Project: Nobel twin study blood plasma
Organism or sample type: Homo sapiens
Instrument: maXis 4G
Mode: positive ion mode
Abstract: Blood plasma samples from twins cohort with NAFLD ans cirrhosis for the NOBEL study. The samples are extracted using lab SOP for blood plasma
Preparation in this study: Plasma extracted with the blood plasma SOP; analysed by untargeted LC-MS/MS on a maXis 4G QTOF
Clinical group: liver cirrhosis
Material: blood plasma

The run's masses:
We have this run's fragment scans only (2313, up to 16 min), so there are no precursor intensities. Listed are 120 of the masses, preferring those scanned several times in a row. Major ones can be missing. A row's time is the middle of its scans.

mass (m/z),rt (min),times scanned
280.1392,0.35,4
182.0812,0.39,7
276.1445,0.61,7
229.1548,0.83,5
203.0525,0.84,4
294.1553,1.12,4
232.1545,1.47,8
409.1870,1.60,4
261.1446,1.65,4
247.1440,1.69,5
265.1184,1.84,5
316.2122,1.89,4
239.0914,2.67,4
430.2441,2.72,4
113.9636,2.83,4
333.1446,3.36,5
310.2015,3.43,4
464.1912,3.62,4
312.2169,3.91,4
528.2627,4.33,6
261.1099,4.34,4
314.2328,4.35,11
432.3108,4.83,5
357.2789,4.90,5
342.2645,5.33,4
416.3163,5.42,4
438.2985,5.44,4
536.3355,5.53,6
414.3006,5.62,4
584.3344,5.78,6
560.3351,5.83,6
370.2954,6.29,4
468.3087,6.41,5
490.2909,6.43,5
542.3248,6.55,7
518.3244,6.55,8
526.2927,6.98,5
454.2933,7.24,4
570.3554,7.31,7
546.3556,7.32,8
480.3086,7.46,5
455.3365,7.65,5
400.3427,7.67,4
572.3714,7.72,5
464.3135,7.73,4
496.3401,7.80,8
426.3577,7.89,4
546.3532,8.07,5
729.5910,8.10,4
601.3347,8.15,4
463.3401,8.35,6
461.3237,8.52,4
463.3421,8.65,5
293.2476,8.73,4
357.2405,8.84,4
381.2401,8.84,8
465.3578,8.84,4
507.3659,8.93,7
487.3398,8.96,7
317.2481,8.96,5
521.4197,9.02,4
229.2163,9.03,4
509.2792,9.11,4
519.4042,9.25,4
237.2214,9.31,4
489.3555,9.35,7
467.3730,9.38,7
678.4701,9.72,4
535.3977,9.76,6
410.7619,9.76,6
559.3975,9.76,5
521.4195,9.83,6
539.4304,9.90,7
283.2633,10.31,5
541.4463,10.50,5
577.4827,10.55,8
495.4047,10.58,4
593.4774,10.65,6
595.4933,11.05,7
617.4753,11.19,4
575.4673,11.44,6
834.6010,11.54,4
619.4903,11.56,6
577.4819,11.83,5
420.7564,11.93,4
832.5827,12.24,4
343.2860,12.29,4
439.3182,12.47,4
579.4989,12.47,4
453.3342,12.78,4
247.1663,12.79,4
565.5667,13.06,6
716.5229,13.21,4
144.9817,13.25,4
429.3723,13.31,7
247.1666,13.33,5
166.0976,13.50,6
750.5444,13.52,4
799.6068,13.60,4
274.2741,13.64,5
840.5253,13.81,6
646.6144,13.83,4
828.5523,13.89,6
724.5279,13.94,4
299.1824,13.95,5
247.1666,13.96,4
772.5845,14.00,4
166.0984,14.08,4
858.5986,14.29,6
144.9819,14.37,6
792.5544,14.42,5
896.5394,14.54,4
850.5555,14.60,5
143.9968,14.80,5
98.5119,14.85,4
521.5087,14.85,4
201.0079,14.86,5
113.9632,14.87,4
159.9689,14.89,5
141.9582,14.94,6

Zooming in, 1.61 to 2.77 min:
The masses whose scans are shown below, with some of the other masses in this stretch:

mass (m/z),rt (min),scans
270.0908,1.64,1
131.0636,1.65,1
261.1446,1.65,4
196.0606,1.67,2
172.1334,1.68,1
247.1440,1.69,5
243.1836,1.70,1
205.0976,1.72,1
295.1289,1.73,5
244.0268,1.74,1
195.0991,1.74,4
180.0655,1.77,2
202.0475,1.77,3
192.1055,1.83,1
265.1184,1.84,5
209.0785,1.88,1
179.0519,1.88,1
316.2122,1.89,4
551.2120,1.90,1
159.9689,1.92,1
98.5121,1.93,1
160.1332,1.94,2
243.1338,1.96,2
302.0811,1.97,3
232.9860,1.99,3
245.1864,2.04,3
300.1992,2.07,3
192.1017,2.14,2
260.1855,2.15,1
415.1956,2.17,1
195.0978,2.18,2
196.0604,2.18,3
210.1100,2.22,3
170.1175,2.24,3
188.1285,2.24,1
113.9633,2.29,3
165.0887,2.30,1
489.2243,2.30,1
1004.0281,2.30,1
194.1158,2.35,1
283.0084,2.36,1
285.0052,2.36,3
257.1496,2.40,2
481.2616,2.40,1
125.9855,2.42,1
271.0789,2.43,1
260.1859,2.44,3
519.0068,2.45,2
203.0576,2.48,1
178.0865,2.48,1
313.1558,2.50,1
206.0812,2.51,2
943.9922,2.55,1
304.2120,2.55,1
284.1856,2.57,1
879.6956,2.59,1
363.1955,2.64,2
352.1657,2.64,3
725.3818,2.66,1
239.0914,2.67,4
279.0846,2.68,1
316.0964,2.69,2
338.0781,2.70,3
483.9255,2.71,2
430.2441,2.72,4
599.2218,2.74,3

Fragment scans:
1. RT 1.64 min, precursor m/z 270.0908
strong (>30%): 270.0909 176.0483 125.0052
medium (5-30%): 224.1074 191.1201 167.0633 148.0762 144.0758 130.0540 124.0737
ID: Ranked ion formulas (unconfirmed): C11H16N3O3S+, score 0.17. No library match.

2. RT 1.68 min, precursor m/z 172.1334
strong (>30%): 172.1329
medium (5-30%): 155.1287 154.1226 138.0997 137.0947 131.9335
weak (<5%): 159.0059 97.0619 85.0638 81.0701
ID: Ion C9H18NO2+, likely [M+H]+ of C9H17NO2; structure open.

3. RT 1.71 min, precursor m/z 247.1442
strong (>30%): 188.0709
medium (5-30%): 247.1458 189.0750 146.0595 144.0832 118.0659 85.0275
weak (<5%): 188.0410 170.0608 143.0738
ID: Ion formula C14H19N2O2+; adduct and structure open. A better scan would help confirm this. Estimated probability 0.98.
Peak formulas, by exact mass: m/z 247.1458 precursor | m/z 188.0709 C11H10NO2+ | m/z 146.0595 C9H8NO+ | m/z 85.0275 C4H5O2+

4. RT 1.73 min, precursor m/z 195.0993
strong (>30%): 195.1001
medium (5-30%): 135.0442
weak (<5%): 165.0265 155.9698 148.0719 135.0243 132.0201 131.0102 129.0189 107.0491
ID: Best ion formula, uncertain: C9H16NaO3+. A better scan would help confirm this.

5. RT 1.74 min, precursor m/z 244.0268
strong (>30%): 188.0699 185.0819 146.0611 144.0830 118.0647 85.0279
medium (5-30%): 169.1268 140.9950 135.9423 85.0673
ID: Best ion formula, uncertain: C9H10NO5S+. A better scan would help confirm this.

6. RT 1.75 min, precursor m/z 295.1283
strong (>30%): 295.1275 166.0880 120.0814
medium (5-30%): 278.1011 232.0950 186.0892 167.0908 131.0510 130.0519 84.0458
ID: Tentatively Glutamylphenylalanine, NC(CCC(=O)NC(Cc1ccccc1)C(=O)O)C(=O)O (C14H18N2O5, [M+H]+). Estimated probability 0.58. Class: Carboxylic acids and derivatives.
Peak formulas, by exact mass: m/z 295.1275 precursor | m/z 278.1011 C14H16NO5+ | m/z 130.0519 C8H6N2+• | m/z 120.0814 C8H10N+
Ranked candidates for C14H18N2O5 [M+H]+: Glutamylphenylalanine, NC(CCC(=O)NC(Cc1ccccc1)C(=O)O)C(=O)O (58%) | other (42%)

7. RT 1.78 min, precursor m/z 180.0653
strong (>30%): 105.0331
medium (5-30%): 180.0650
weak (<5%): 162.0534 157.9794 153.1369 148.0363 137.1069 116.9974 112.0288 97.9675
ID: Ion formula C9H10NO3+; adduct and structure open. Estimated probability 0.98. Class: Benzene and substituted derivatives. A better scan would help confirm this.
Peak formulas, by exact mass: m/z 180.0650 precursor | m/z 105.0331 C7H5O+

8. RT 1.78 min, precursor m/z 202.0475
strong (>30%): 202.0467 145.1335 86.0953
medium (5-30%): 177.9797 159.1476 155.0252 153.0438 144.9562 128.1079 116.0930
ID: Ion formula C9H9NNaO3+; adduct and structure open. This ion alone may not settle the call. Some main peaks are unassigned, so the spectrum may be mixed.

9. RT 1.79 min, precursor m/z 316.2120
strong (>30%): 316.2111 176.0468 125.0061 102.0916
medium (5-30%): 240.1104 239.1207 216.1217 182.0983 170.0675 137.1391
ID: Best ion formula, uncertain: C16H30NO5+. A better scan would help confirm this. Some main peaks are unassigned, so the spectrum may be mixed.

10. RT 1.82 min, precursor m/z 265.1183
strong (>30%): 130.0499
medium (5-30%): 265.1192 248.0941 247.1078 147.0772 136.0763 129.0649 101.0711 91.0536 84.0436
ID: [M+H]+, C13H16N2O4, N=C(O)CCC(N=C(O)Cc1ccccc1)C(=O)O, Phenylacetylglutamine [level 2].
Peak formulas, by exact mass: m/z 265.1192 precursor | m/z 247.1078 C13H15N2O3+ | m/z 136.0763 C8H10NO+ | m/z 130.0499 C5H8NO3+ | m/z 129.0649 C5H9N2O2+ | m/z 101.0711 C4H9N2O+ | m/z 91.0536 C7H7+ benzyl/tropylium | m/z 84.0436 C4H6NO+

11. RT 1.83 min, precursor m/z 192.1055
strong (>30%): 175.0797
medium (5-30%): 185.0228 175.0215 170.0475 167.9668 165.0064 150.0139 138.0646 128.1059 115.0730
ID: Ion formula C8H18NO2S+; adduct and structure open. A better scan would help confirm this.

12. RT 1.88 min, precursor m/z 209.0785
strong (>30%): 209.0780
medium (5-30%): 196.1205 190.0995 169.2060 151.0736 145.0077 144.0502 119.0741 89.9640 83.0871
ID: Best ion formula, uncertain: C9H14NaO4+. This ion alone may not settle the call. Some main peaks are unassigned, so the spectrum may be mixed.

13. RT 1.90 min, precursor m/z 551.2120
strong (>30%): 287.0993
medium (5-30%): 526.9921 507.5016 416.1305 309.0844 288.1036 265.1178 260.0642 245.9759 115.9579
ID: Comes out with scan 10, and the two masses fit one molecule, C13H16N2O4, as [M+H]+ there and [2M+Na]+ here. The ion is then C26H32N4NaO8+.
Peak formulas, by exact mass: m/z 416.1305 C19H23NNaO8+ | m/z 309.0844 C15H14N2NaO4+ | m/z 287.0993 C13H16N2NaO4+ | m/z 265.1178 C13H17N2O4+ | m/z 260.0642 C10H11N3NaO4+

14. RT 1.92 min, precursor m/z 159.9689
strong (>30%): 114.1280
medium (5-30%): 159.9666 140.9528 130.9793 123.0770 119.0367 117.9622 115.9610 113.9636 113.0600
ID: Mass differences fit CH2O2 to 113.9636. No confident formula. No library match.

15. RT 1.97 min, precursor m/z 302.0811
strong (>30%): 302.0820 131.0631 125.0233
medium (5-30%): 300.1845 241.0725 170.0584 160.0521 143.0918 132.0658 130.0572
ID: Small ions: 125.0233 C6H5O3+. No confident formula. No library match.

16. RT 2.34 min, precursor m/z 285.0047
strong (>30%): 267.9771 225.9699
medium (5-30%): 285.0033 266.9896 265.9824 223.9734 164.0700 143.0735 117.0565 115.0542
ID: Best ion formula, uncertain: C11H12BrN2O2+. The selected precursor is its M+2 isotope peak.

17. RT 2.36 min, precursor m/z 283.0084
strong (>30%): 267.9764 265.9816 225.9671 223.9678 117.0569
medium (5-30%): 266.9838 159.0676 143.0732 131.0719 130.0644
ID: Ion C11H12BrN2O2+, likely [M+H]+ of C11H11BrN2O2; structure open.

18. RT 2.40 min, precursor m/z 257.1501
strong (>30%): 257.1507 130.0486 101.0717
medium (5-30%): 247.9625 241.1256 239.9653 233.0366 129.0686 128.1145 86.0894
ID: No confident formula. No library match.

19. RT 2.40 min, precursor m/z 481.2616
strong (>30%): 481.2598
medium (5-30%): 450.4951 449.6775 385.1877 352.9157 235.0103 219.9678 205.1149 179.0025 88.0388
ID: Best ion formula, uncertain: C20H42NaO11+. This ion alone may not settle the call.

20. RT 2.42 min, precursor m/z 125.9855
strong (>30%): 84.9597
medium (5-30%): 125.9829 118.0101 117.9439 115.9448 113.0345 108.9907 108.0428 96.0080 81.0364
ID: Probably not a sample metabolite as such: calcium adduct ion, CaC3H4NO2+. A better scan would help confirm this. Estimated probability 0.80.

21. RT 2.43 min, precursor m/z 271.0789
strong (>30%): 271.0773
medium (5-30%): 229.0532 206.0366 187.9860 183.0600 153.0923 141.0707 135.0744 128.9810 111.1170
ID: Best ion formula, uncertain: C10H16NaO7+. This ion alone may not settle the call.

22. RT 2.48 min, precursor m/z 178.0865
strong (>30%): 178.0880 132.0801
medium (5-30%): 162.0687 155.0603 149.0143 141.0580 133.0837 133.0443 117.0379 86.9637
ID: Mass differences fit CH2O2 to 132.0801. Small ions: 132.0801 C9H10N+. Ranked ion formulas (unconfirmed): C10H12NO2+, score 0.41. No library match.

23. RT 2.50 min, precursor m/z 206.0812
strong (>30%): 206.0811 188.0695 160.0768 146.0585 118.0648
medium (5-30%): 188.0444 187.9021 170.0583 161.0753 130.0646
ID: Ion formula C11H12NO3+; adduct and structure open.

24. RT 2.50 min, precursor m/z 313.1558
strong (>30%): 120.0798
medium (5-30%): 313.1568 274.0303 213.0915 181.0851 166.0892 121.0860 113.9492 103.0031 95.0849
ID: Ion C18H21N2O3+, likely [M+H]+ of C18H20N2O3; structure open. A better scan would help confirm this. Estimated probability 0.89.
Peak formulas, by exact mass: m/z 313.1568 precursor | m/z 213.0915 C14H13O2+ | m/z 181.0851 C10H13O3+ | m/z 120.0798 C8H10N+ | m/z 95.0849 C7H11+
Ranked candidates for C18H20N2O3 [M+H]+: Phe-Phe, NC(Cc1ccccc1)C(=O)NC(Cc1ccccc1)C(=O)O (45%) | Cc1ccc(NC(=O)NC(Cc2ccccc2)C(=O)O)cc1C (3%) | other (52%)

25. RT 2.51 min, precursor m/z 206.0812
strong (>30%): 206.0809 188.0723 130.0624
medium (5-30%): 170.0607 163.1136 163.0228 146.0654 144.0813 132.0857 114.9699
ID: Ion formula C11H12NO3+; adduct and structure open.

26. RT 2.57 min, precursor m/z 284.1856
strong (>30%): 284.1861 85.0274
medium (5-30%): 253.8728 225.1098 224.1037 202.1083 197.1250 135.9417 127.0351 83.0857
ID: Best ion formula, uncertain: C15H26NO4+.

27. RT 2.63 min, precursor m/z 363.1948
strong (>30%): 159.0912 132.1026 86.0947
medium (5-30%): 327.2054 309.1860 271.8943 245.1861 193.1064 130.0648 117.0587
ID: Small ions: 159.0912 C10H11N2+, 130.0648 C9H8N+. Commonly read as 159.0912 (tryptophan immonium), 130.0648 (indole methylene), though other structures fit. No confident formula. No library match.

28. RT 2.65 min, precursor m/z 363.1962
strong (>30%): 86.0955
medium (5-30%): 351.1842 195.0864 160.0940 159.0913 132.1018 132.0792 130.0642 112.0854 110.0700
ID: Small ions: 159.0913 C10H11N2+, 132.1018 C6H14NO2+. Commonly read as 159.0913 (tryptophan immonium), though other structures fit. No confident formula. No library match.

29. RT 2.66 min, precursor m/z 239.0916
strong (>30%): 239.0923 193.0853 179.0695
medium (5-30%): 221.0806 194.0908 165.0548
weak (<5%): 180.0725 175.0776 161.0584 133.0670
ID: Ion C12H15O5+, likely [M+H]+ of C12H14O5; structure open. Estimated probability 0.78.
Peak formulas, by exact mass: m/z 239.0923 precursor | m/z 221.0806 C12H13O4+ | m/z 193.0853 C11H13O3+ | m/z 179.0695 C10H11O3+ | m/z 165.0548 C9H9O3+ | m/z 161.0584 C10H9O2+
Ranked candidates for C12H14O5 [M+H]+: 3-carboxy-4-methyl-5-propylene-2-furanpropanoic acid, CC=Cc1oc(CCC(=O)O)c(C(=O)O)c1C (22%) | 3,4-dimethyl-5-carboxyethyl-2-furanacrylic acid, Cc1c(C=CC(=O)O)oc(CCC(=O)O)c1C (5%) | other (73%)

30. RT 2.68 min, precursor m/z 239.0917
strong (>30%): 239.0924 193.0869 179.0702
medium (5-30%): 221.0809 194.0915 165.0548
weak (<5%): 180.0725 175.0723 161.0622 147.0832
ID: Mass differences fit H2O to 221.0809, CH2O2 to 193.0869, C2H4O2 to 179.0702. No confident formula. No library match.

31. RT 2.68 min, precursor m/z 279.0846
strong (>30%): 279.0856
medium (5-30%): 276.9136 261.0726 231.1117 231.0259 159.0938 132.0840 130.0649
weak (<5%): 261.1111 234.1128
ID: Mass differences fit H2O to 261.0726. Small ions: 130.0649 C9H8N+. Commonly read as 130.0649 (indole methylene), though other structures fit. No confident formula. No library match.

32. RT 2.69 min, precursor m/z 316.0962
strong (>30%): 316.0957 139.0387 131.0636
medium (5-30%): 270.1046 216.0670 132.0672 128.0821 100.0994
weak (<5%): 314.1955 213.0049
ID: Small ions: 139.0387 C7H7O3+. Ranked ion formulas (unconfirmed): C12H18N3O5S+, score 0.19. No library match.

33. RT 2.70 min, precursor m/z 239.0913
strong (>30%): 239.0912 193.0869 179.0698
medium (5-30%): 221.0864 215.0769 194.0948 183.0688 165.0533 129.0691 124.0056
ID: Ion C12H15O5+, likely [M+H]+ of C12H14O5; structure open.

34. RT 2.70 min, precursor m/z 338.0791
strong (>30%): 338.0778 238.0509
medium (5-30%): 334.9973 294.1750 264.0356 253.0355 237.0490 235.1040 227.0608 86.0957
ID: Small ions: 86.0957 C5H12N+. Commonly read as 86.0957 (leucine or isoleucine immonium), though other structures fit. No confident formula. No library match.

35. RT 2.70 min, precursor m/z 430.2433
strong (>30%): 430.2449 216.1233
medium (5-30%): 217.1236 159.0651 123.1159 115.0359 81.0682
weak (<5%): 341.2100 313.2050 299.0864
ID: Best ion formula, uncertain: C21H36NO8+. Estimated probability 0.82.
Peak formulas, by exact mass: m/z 430.2449 precursor | m/z 216.1233 C10H18NO4+ | m/z 159.0651 C7H11O4+ | m/z 123.1159 C9H15+

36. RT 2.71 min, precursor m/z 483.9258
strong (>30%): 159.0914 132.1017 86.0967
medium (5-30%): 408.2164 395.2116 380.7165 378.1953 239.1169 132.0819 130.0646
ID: Small ions: 159.0914 C10H11N2+, 132.1017 C6H14NO2+, 130.0646 C9H8N+, 86.0967 C5H12N+. Commonly read as 159.0914 (tryptophan immonium), 130.0646 (indole methylene), 86.0967 (leucine or isoleucine immonium), though other structures fit. No confident formula. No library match.

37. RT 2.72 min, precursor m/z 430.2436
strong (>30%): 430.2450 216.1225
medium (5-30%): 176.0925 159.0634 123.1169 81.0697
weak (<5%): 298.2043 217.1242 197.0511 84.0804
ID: Best ion formula, uncertain: C21H36NO8+. A better scan would help confirm this. Estimated probability 0.80.
Peak formulas, by exact mass: m/z 430.2450 precursor | m/z 216.1225 C10H18NO4+ | m/z 123.1169 C9H15+ | m/z 84.0804 C5H10N+ | m/z 81.0697 C6H9+

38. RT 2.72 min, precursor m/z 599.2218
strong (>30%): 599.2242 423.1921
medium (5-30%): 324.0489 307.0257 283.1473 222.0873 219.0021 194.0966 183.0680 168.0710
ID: No confident formula. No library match.

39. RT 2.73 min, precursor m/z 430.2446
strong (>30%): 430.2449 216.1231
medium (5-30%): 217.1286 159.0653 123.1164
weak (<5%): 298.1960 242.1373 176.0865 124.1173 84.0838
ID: Tentatively COC(=O)CCC(=O)OCCN1C(C)(C)CC(OC(=O)CCC(=O)OC)CC1(C)C (C21H35NO8, [M+H]+). A better scan would help confirm this. Estimated probability 0.59.
Peak formulas, by exact mass: m/z 430.2449 precursor | m/z 242.1373 C12H20NO4+ | m/z 216.1231 C10H18NO4+ | m/z 159.0653 C7H11O4+ | m/z 123.1164 C9H15+
Ranked candidates for C21H35NO8 [M+H]+: COC(=O)CCC(=O)OCCN1C(C)(C)CC(OC(=O)CCC(=O)OC)CC1(C)C (59%) | other (41%)

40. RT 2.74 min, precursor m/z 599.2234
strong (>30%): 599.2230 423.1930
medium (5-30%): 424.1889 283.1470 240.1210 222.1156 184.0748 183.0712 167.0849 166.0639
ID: Best ion formula, uncertain: C30H35N2O11+.

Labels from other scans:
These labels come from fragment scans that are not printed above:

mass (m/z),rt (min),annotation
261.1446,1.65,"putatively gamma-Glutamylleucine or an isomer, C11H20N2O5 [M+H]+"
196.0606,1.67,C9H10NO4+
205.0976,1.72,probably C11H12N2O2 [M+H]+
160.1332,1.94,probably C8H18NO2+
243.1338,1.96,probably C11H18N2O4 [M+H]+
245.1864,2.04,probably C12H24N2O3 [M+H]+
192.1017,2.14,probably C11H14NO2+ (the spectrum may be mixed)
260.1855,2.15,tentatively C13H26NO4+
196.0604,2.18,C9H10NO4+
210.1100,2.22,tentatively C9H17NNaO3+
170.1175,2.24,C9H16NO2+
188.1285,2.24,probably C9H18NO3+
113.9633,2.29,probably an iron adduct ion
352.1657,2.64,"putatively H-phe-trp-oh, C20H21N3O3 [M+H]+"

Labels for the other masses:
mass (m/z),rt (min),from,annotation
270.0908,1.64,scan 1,not assigned
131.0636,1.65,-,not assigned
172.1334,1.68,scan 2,probably C9H17NO2 [M+H]+
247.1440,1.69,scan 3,probably C14H19N2O2+
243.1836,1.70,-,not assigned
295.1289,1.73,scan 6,"tentatively Glutamylphenylalanine, C14H18N2O5 [M+H]+"
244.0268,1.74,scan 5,tentatively C9H10NO5S+
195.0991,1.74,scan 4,tentatively C9H16NaO3+
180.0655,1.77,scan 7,probably C9H10NO3+
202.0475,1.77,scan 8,probably C9H9NNaO3+ (the spectrum may be mixed)
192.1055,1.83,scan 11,probably C8H18NO2S+
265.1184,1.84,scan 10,"putatively Phenylacetylglutamine, C13H16N2O4 [M+H]+"
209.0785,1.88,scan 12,tentatively C9H14NaO4+ (the spectrum may be mixed)
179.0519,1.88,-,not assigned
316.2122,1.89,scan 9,tentatively C16H30NO5+ (the spectrum may be mixed)
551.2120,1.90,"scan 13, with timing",probably [2M+Na]+ of the molecule that gives 265.1184 (putatively Phenylacetylglutamine)
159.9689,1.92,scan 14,not assigned
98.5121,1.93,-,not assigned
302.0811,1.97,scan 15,not assigned
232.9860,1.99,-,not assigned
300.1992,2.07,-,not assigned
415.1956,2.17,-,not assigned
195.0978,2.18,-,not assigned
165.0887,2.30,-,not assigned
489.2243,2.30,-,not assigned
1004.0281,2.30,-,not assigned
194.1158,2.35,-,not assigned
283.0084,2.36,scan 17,probably C11H11BrN2O2 [M+H]+
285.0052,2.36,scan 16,perhaps an isotope peak of C11H12BrN2O2+
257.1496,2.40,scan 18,not assigned
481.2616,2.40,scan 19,tentatively C20H42NaO11+
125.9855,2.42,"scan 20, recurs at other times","probably a calcium adduct ion (perhaps background, or a peak's tail)"
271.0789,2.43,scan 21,tentatively C10H16NaO7+
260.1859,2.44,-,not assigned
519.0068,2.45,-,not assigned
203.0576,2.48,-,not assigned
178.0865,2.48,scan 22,not assigned
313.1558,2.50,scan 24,probably C18H20N2O3 [M+H]+
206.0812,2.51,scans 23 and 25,probably C11H12NO3+
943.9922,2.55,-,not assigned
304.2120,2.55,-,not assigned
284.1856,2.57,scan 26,tentatively C15H26NO4+
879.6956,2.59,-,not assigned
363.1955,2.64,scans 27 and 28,not assigned
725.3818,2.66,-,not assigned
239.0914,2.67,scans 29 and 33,probably C12H14O5 [M+H]+
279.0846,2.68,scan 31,not assigned
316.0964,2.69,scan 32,not assigned
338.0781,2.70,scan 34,not assigned
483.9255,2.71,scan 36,not assigned
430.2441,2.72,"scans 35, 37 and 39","tentatively COC(=O)CCC(=O)OCCN1C(C)(C)CC(OC(=O)CCC(=O)OC)CC1(C)C, C21H35NO8 [M+H]+, usually a lab contaminant"
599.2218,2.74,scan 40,tentatively C30H35N2O11+

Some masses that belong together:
- At 1.84 min, 2 masses probably come from one molecule, putatively Phenylacetylglutamine (C13H16N2O4): 265.1184 [M+H]+ and 551.2120 [2M+Na]+.